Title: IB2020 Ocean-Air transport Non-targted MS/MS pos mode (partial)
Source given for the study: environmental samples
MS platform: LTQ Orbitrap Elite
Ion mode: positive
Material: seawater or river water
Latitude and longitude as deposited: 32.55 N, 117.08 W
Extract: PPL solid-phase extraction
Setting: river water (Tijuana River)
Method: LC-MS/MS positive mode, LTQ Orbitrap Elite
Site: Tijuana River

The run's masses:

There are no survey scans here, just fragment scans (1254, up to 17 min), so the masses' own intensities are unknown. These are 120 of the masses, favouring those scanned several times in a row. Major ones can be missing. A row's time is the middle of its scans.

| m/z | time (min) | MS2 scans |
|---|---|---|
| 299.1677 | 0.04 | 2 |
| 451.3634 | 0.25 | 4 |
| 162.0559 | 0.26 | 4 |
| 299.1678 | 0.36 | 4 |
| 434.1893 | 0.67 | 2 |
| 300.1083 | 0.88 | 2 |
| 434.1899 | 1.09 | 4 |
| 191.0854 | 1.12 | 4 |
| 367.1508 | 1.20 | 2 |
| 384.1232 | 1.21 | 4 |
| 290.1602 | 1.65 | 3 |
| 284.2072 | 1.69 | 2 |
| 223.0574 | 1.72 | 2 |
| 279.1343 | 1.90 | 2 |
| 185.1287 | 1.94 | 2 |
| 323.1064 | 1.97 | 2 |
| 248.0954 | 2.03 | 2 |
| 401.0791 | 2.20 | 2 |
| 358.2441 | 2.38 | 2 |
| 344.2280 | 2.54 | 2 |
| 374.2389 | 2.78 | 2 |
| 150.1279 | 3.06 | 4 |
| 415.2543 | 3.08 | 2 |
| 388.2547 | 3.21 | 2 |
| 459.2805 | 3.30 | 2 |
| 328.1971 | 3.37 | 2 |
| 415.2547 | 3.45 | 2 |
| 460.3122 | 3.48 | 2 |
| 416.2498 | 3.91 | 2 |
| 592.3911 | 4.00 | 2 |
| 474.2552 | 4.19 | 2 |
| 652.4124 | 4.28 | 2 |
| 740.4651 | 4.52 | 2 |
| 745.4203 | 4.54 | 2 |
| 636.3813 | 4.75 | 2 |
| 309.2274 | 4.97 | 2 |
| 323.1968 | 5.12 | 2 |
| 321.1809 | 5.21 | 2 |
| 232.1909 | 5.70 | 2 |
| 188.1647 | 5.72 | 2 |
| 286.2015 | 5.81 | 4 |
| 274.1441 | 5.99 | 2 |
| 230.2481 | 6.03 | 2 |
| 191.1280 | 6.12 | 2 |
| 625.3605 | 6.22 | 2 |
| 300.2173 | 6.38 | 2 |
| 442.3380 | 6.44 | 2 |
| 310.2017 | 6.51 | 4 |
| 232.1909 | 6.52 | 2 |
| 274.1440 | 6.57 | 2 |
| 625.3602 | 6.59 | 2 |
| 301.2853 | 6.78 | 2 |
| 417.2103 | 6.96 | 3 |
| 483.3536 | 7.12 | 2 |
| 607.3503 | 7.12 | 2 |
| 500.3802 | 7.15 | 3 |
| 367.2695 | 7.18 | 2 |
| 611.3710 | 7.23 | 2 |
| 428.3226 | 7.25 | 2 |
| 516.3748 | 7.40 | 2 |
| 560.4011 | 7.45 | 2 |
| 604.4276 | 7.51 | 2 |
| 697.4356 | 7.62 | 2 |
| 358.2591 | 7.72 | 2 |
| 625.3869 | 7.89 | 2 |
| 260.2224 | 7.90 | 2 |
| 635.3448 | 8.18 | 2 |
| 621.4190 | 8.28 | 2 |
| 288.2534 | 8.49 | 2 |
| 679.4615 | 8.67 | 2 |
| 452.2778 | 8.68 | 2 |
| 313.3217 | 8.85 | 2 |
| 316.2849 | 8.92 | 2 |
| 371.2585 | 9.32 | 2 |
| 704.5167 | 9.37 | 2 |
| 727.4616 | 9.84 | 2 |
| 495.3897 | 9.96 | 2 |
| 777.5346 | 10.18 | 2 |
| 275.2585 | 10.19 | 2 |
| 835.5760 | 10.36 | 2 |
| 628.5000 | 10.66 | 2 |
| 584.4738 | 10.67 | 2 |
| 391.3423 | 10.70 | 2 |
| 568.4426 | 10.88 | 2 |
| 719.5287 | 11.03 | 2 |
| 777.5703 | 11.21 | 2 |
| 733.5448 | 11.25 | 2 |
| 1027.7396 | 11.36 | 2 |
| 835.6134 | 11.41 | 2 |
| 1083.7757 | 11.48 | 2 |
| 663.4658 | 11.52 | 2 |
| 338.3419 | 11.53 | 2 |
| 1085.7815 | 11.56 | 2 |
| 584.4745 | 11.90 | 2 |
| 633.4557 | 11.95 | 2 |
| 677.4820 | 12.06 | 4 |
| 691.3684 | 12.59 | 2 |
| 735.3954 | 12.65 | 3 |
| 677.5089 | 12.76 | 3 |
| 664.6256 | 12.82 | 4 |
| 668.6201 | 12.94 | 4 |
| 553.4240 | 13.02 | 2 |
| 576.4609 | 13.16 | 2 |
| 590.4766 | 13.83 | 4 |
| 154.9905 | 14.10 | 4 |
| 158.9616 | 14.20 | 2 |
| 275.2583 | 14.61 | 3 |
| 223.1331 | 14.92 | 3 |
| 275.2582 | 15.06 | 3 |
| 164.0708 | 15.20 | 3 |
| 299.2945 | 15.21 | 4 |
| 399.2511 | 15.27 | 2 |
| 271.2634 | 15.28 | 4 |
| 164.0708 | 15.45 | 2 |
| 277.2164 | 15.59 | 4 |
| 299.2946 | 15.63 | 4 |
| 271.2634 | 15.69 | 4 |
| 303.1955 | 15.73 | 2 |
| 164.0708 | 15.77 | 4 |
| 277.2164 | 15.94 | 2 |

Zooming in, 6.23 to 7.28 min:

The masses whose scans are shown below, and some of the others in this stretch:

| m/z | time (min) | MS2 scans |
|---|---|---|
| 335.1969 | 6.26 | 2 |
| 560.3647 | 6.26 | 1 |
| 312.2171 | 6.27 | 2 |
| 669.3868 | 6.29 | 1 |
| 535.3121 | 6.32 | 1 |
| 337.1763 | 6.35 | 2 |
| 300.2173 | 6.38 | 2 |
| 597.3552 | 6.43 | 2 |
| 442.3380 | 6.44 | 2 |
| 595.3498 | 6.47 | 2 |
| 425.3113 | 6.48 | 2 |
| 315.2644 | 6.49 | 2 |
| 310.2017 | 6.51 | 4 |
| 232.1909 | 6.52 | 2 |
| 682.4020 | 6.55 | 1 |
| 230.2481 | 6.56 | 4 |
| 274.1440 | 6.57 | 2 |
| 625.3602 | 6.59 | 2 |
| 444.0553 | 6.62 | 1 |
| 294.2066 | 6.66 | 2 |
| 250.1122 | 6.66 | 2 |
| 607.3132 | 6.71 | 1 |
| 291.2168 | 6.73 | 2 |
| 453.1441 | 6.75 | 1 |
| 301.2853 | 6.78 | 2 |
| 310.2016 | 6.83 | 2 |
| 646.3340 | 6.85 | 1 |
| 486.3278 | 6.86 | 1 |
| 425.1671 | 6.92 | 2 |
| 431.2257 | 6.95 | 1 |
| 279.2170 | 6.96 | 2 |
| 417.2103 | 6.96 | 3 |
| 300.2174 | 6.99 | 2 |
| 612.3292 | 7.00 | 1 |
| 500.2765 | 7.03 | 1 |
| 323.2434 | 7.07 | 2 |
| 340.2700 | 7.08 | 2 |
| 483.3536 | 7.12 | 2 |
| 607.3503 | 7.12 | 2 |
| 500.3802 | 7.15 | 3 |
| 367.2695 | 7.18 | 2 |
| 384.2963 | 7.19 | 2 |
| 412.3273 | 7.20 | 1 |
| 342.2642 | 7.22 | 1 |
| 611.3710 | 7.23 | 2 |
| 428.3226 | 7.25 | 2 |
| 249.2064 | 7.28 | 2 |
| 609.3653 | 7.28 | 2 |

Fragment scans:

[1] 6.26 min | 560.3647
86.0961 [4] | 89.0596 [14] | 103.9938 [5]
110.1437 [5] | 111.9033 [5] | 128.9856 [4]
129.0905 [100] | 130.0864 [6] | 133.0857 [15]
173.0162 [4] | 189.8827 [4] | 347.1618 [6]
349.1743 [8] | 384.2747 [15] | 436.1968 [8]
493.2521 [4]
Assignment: Best ion formula, uncertain: C25H54NO12+.
Annotated peaks: 86.0961 C5H12N+; 89.0596 C4H9O2+; 129.0905 C7H13O2+; 130.0864 C6H12NO2+; 133.0857 C6H13O3+

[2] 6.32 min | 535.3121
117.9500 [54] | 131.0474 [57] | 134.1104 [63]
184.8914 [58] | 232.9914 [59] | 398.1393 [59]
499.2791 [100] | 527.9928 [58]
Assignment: The ion is C26H47O11+. This ion alone may not settle the call.

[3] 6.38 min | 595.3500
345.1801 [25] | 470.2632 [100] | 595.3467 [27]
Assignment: C33H47N4O6+; most likely C33H46N4O6 as [M+H]+. No structure assigned.
Annotated peaks: 345.1801 C19H25N2O4+; 470.2632 C26H36N3O5+; 595.3467 C33H47N4O6+ precursor

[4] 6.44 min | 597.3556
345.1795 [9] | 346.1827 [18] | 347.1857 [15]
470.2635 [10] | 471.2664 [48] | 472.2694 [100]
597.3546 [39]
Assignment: C33H47N4O6+; most likely C33H46N4O6 as [M+H]+. No structure assigned. The selected precursor is its M+2 isotope peak.

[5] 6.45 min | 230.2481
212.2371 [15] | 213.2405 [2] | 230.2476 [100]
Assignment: C14H32NO+; most likely C14H31NO as [M+H]+. No structure assigned.
Annotated peaks: 212.2371 C14H30N+; 230.2476 C14H32NO+ precursor

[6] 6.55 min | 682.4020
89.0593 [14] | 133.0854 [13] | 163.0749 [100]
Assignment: Best ion formula, uncertain: C32H60NO14+. A better scan would help confirm this.
Annotated peaks: 89.0593 C4H9O2+; 133.0854 C6H13O3+; 163.0749 C10H11O2+

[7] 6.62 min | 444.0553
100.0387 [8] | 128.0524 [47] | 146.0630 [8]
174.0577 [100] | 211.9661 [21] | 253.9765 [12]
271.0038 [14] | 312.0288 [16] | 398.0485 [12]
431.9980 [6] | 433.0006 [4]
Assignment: Likely Cc1onc(-c2c(Cl)cccc2Cl)c1C(=O)NCC1NC(C(=O)O)C(C)(C)S1 (C18H19Cl2N3O4S, [M+H]+). Class: Carboxylic acids and derivatives.
Ranked candidates for C18H19Cl2N3O4S [M+H]+: 0.74 Cc1onc(-c2c(Cl)cccc2Cl)c1C(=O)NCC1NC(C(=O)O)C(C)(C)S1; 0.26 none of these
Annotated peaks: 100.0387 C4H6NO2+; 128.0524 C6H10NS+; 146.0630 C6H12NOS+; 174.0577 C7H12NO2S+ from *CC1NC(C(=O)O)C(C)(C)S1; 211.9661 C9H4Cl2NO+; 253.9765 C11H6Cl2NO2+ from *C(=O)c1c(-c2c(Cl)cccc2Cl)noc1C; 312.0288 C13H12Cl2N3O2+; 398.0485 C17H18Cl2N3O2S+

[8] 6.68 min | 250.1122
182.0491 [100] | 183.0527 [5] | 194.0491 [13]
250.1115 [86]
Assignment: Tentatively N-(3-methylbut-2-enyl)-2-methylsulfanyl-7H-purin-6-amine, CSc1nc(NCC=C(C)C)c2[nH]cnc2n1 (C11H15N5S, [M+H]+).
Ranked candidates for C11H15N5S [M+H]+: 0.61 N-(3-methylbut-2-enyl)-2-methylsulfanyl-7H-purin-6-amine, CSc1nc(NCC=C(C)C)c2[nH]cnc2n1; 0.39 none of these
Annotated peaks: 182.0491 C6H8N5S+; 194.0491 C7H8N5S+; 250.1115 C11H16N5S+ precursor

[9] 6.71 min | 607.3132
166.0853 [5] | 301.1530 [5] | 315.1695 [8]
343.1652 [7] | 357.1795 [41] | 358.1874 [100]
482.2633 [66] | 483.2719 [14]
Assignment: Best ion formula, uncertain: C33H43N4O7+. Class: Tetrapyrroles and derivatives. A better scan would help confirm this.
Annotated peaks: 166.0853 C9H12NO2+; 301.1530 C17H21N2O3+; 315.1695 C18H23N2O3+; 357.1795 C20H25N2O4+; 358.1874 C20H26N2O4+•; 482.2633 C27H36N3O5+; 483.2719 C29H39O6+

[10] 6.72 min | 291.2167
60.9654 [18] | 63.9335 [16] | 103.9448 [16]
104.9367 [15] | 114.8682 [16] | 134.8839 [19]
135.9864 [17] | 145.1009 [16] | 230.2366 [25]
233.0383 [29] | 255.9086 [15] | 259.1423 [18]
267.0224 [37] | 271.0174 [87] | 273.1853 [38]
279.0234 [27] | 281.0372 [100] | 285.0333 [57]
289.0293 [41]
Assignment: Best ion formula, uncertain: C15H31O5+. This ion alone may not settle the call.

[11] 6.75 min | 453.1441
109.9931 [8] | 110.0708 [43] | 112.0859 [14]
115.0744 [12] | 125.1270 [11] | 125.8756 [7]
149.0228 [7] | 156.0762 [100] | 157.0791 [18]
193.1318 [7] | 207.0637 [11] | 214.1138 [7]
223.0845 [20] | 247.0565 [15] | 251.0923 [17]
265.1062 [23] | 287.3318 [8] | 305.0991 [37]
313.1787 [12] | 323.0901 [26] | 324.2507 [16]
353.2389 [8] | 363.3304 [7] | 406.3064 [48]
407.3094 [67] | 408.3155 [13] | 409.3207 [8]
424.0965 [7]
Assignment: Best ion formula, uncertain: C19H25N4O7S+.
Ranked candidates for C19H24N4O7S [M+H]+: 0.11 CCS(=O)(=O)c1ccc(O)c(NC(=O)CCCC(=O)NC(Cc2cnc[nH]2)C(=O)O)c1 (in silico); 0.89 none of these
Annotated peaks: 110.0708 C5H8N3+; 112.0859 C5H10N3+; 115.0744 C6H11O2+; 149.0228 C8H5O3+; 156.0762 C6H10N3O2+; 193.1318 C11H17N2O+; 207.0637 C11H11O4+; 223.0845 C6H15N4O3S+; 247.0565 C17H11S+; 265.1062 C14H17O5+; 305.0991 C14H15N3O5+•; 323.0901 C11H19N2O7S+

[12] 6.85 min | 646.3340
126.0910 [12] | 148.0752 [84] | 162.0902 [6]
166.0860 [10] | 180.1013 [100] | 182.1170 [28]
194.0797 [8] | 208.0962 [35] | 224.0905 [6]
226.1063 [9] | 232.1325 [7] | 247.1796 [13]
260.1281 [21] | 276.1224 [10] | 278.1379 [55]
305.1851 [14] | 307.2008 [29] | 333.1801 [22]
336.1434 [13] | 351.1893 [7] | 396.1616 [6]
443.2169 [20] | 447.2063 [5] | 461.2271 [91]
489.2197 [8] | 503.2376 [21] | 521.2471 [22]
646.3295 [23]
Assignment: Low-mass fragments fit 166.0860 C9H12NO2+, 162.0902 C10H12NO+, 126.0910 C7H12NO+. Ranked ion formulas (unconfirmed): C33H48N3O10+ 0.30.

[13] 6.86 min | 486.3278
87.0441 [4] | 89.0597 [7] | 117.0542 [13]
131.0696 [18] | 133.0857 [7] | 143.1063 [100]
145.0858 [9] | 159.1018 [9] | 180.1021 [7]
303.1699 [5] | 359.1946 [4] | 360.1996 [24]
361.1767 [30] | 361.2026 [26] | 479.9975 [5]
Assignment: C22H48NO10+; most likely C22H44O10 as [M+NH4]+. No structure assigned. A better scan would help confirm this.
Ranked candidates for C22H44O10 [M+NH4]+: 0.46 CCCCCC(=O)OCCOCCOCCOCCOCCOCCOCCOCCO; 0.54 none of these
Annotated peaks: 87.0441 C4H7O2+; 89.0597 C4H9O2+; 117.0542 C5H9O3+; 131.0696 C6H11O3+; 133.0857 C6H13O3+; 143.1063 C8H15O2+; 145.0858 C7H13O3+; 159.1018 C8H15O3+; 180.1021 C10H14NO2+

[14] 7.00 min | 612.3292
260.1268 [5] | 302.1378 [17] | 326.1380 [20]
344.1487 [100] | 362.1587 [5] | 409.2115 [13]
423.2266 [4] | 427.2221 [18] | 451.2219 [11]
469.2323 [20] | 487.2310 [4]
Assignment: Ranked ion formulas (unconfirmed): C33H46N3O8+ 0.13.

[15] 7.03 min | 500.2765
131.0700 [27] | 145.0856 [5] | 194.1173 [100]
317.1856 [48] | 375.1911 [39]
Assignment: Best ion formula, uncertain: C27H38N3O6+.
Annotated peaks: 131.0700 C6H11O3+; 145.0856 C7H13O3+; 194.1173 C11H16NO2+; 317.1856 C18H25N2O3+

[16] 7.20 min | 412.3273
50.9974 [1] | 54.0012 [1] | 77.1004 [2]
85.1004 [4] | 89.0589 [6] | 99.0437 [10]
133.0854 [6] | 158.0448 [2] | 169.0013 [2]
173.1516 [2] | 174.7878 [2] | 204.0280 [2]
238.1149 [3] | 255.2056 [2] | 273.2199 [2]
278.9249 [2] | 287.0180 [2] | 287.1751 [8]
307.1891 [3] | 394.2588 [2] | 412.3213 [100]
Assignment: Low-mass fragments fit 133.0854 C6H13O3+, 99.0437 C5H7O2+, 89.0589 C4H9O2+, 85.1004 C6H13+. Commonly read as 133.0854 (polyethylene glycol unit), 89.0589 (polyethylene glycol unit), though other structures fit.

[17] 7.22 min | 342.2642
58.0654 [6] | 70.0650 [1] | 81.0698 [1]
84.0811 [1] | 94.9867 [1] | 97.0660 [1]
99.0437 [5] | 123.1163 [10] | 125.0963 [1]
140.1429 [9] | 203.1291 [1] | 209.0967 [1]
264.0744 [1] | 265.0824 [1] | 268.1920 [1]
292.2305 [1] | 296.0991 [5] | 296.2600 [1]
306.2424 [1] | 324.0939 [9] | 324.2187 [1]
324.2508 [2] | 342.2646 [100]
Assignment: Mass differences fit H2O to 324.2508. Low-mass fragments fit 140.1429 C9H18N+, 123.1163 C9H15+, 99.0437 C5H7O2+, 81.0698 C6H9+, 70.0650 C4H8N+, 58.0654 C3H8N+.

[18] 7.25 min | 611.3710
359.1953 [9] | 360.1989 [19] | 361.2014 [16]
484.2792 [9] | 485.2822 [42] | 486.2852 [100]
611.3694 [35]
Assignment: Best ion formula, uncertain: C35H56KO6+. This ion alone may not settle the call. Much of the strong signal is not assigned to this ion.

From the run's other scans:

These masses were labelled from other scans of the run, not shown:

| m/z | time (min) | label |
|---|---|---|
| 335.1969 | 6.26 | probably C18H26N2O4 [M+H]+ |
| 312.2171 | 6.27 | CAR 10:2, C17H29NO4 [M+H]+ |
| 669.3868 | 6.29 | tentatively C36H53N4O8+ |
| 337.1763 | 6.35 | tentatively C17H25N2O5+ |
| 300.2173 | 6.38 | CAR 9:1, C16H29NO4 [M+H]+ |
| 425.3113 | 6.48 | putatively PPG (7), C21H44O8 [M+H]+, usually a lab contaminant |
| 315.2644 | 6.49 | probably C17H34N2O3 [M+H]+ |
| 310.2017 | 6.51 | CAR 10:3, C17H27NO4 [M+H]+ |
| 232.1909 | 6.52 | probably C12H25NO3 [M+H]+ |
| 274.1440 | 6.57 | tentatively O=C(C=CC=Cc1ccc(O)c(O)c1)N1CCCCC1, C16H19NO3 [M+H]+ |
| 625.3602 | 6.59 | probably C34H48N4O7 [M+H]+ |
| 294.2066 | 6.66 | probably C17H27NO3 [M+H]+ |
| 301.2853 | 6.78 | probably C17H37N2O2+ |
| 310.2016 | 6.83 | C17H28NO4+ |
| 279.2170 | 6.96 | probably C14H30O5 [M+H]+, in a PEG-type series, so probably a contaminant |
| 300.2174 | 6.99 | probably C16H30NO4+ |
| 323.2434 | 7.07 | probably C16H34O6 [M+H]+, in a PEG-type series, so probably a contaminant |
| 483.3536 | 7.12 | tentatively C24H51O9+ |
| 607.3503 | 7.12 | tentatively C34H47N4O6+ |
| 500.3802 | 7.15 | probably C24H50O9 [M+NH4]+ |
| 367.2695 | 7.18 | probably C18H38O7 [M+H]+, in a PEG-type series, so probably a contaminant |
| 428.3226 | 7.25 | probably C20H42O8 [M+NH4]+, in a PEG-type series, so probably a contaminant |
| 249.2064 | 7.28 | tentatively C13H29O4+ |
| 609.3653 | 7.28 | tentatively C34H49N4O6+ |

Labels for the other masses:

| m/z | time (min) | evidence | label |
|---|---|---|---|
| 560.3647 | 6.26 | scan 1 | tentatively C25H54NO12+ |
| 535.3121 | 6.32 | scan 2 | probably C26H47O11+ |
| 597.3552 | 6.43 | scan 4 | perhaps an isotope peak of C33H47N4O6+ |
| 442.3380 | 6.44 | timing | probably [M+NH4]+ of the molecule that gives 425.3113 (putatively PPG (7)), usually a lab contaminant |
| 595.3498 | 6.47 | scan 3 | probably C33H46N4O6 [M+H]+ |
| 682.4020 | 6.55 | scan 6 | tentatively C32H60NO14+ |
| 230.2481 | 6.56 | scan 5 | probably C14H31NO [M+H]+ |
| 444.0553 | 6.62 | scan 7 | likely Cc1onc(-c2c(Cl)cccc2Cl)c1C(=O)NCC1NC(C(=O)O)C(C)(C)S1, C18H19Cl2N3O4S [M+H]+ |
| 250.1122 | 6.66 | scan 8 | tentatively N-(3-methylbut-2-enyl)-2-methylsulfanyl-7H-purin-6-amine, C11H15N5S [M+H]+ |
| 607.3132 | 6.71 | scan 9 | tentatively C33H43N4O7+ |
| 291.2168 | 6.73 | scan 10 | tentatively C15H31O5+ |
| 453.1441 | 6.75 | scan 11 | tentatively C19H25N4O7S+ |
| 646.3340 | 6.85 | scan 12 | unknown |
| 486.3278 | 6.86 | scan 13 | probably C22H44O10 [M+NH4]+ |
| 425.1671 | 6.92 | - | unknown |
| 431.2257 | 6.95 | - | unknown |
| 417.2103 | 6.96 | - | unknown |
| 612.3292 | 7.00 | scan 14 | unknown |
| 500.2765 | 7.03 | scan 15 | tentatively C27H38N3O6+ |
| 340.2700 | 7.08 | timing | probably [M+NH4]+ of the molecule that gives 323.2434 (C16H34O6), in a PEG-type series, so probably a contaminant |
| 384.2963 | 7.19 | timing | probably [M+NH4]+ of the molecule that gives 367.2695 (C18H38O7), in a PEG-type series, so probably a contaminant |
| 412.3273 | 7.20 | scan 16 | unknown |
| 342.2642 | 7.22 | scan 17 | unknown |
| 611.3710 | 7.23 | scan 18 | tentatively C35H56KO6+ (the spectrum may be mixed) |

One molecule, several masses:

- At 6.48 min, 2 masses probably come from one molecule, putatively PPG (7) (C21H44O8), usually a lab contaminant: 425.3113 [M+H]+ and 442.3380 [M+NH4]+.
- At 7.07 min, 2 masses probably come from one molecule, C16H34O6, in a PEG-type series, so probably a contaminant: 323.2434 [M+H]+ and 340.2700 [M+NH4]+.
- At 7.18 min, 2 masses probably come from one molecule, C18H38O7, in a PEG-type series, so probably a contaminant: 367.2695 [M+H]+ and 384.2963 [M+NH4]+.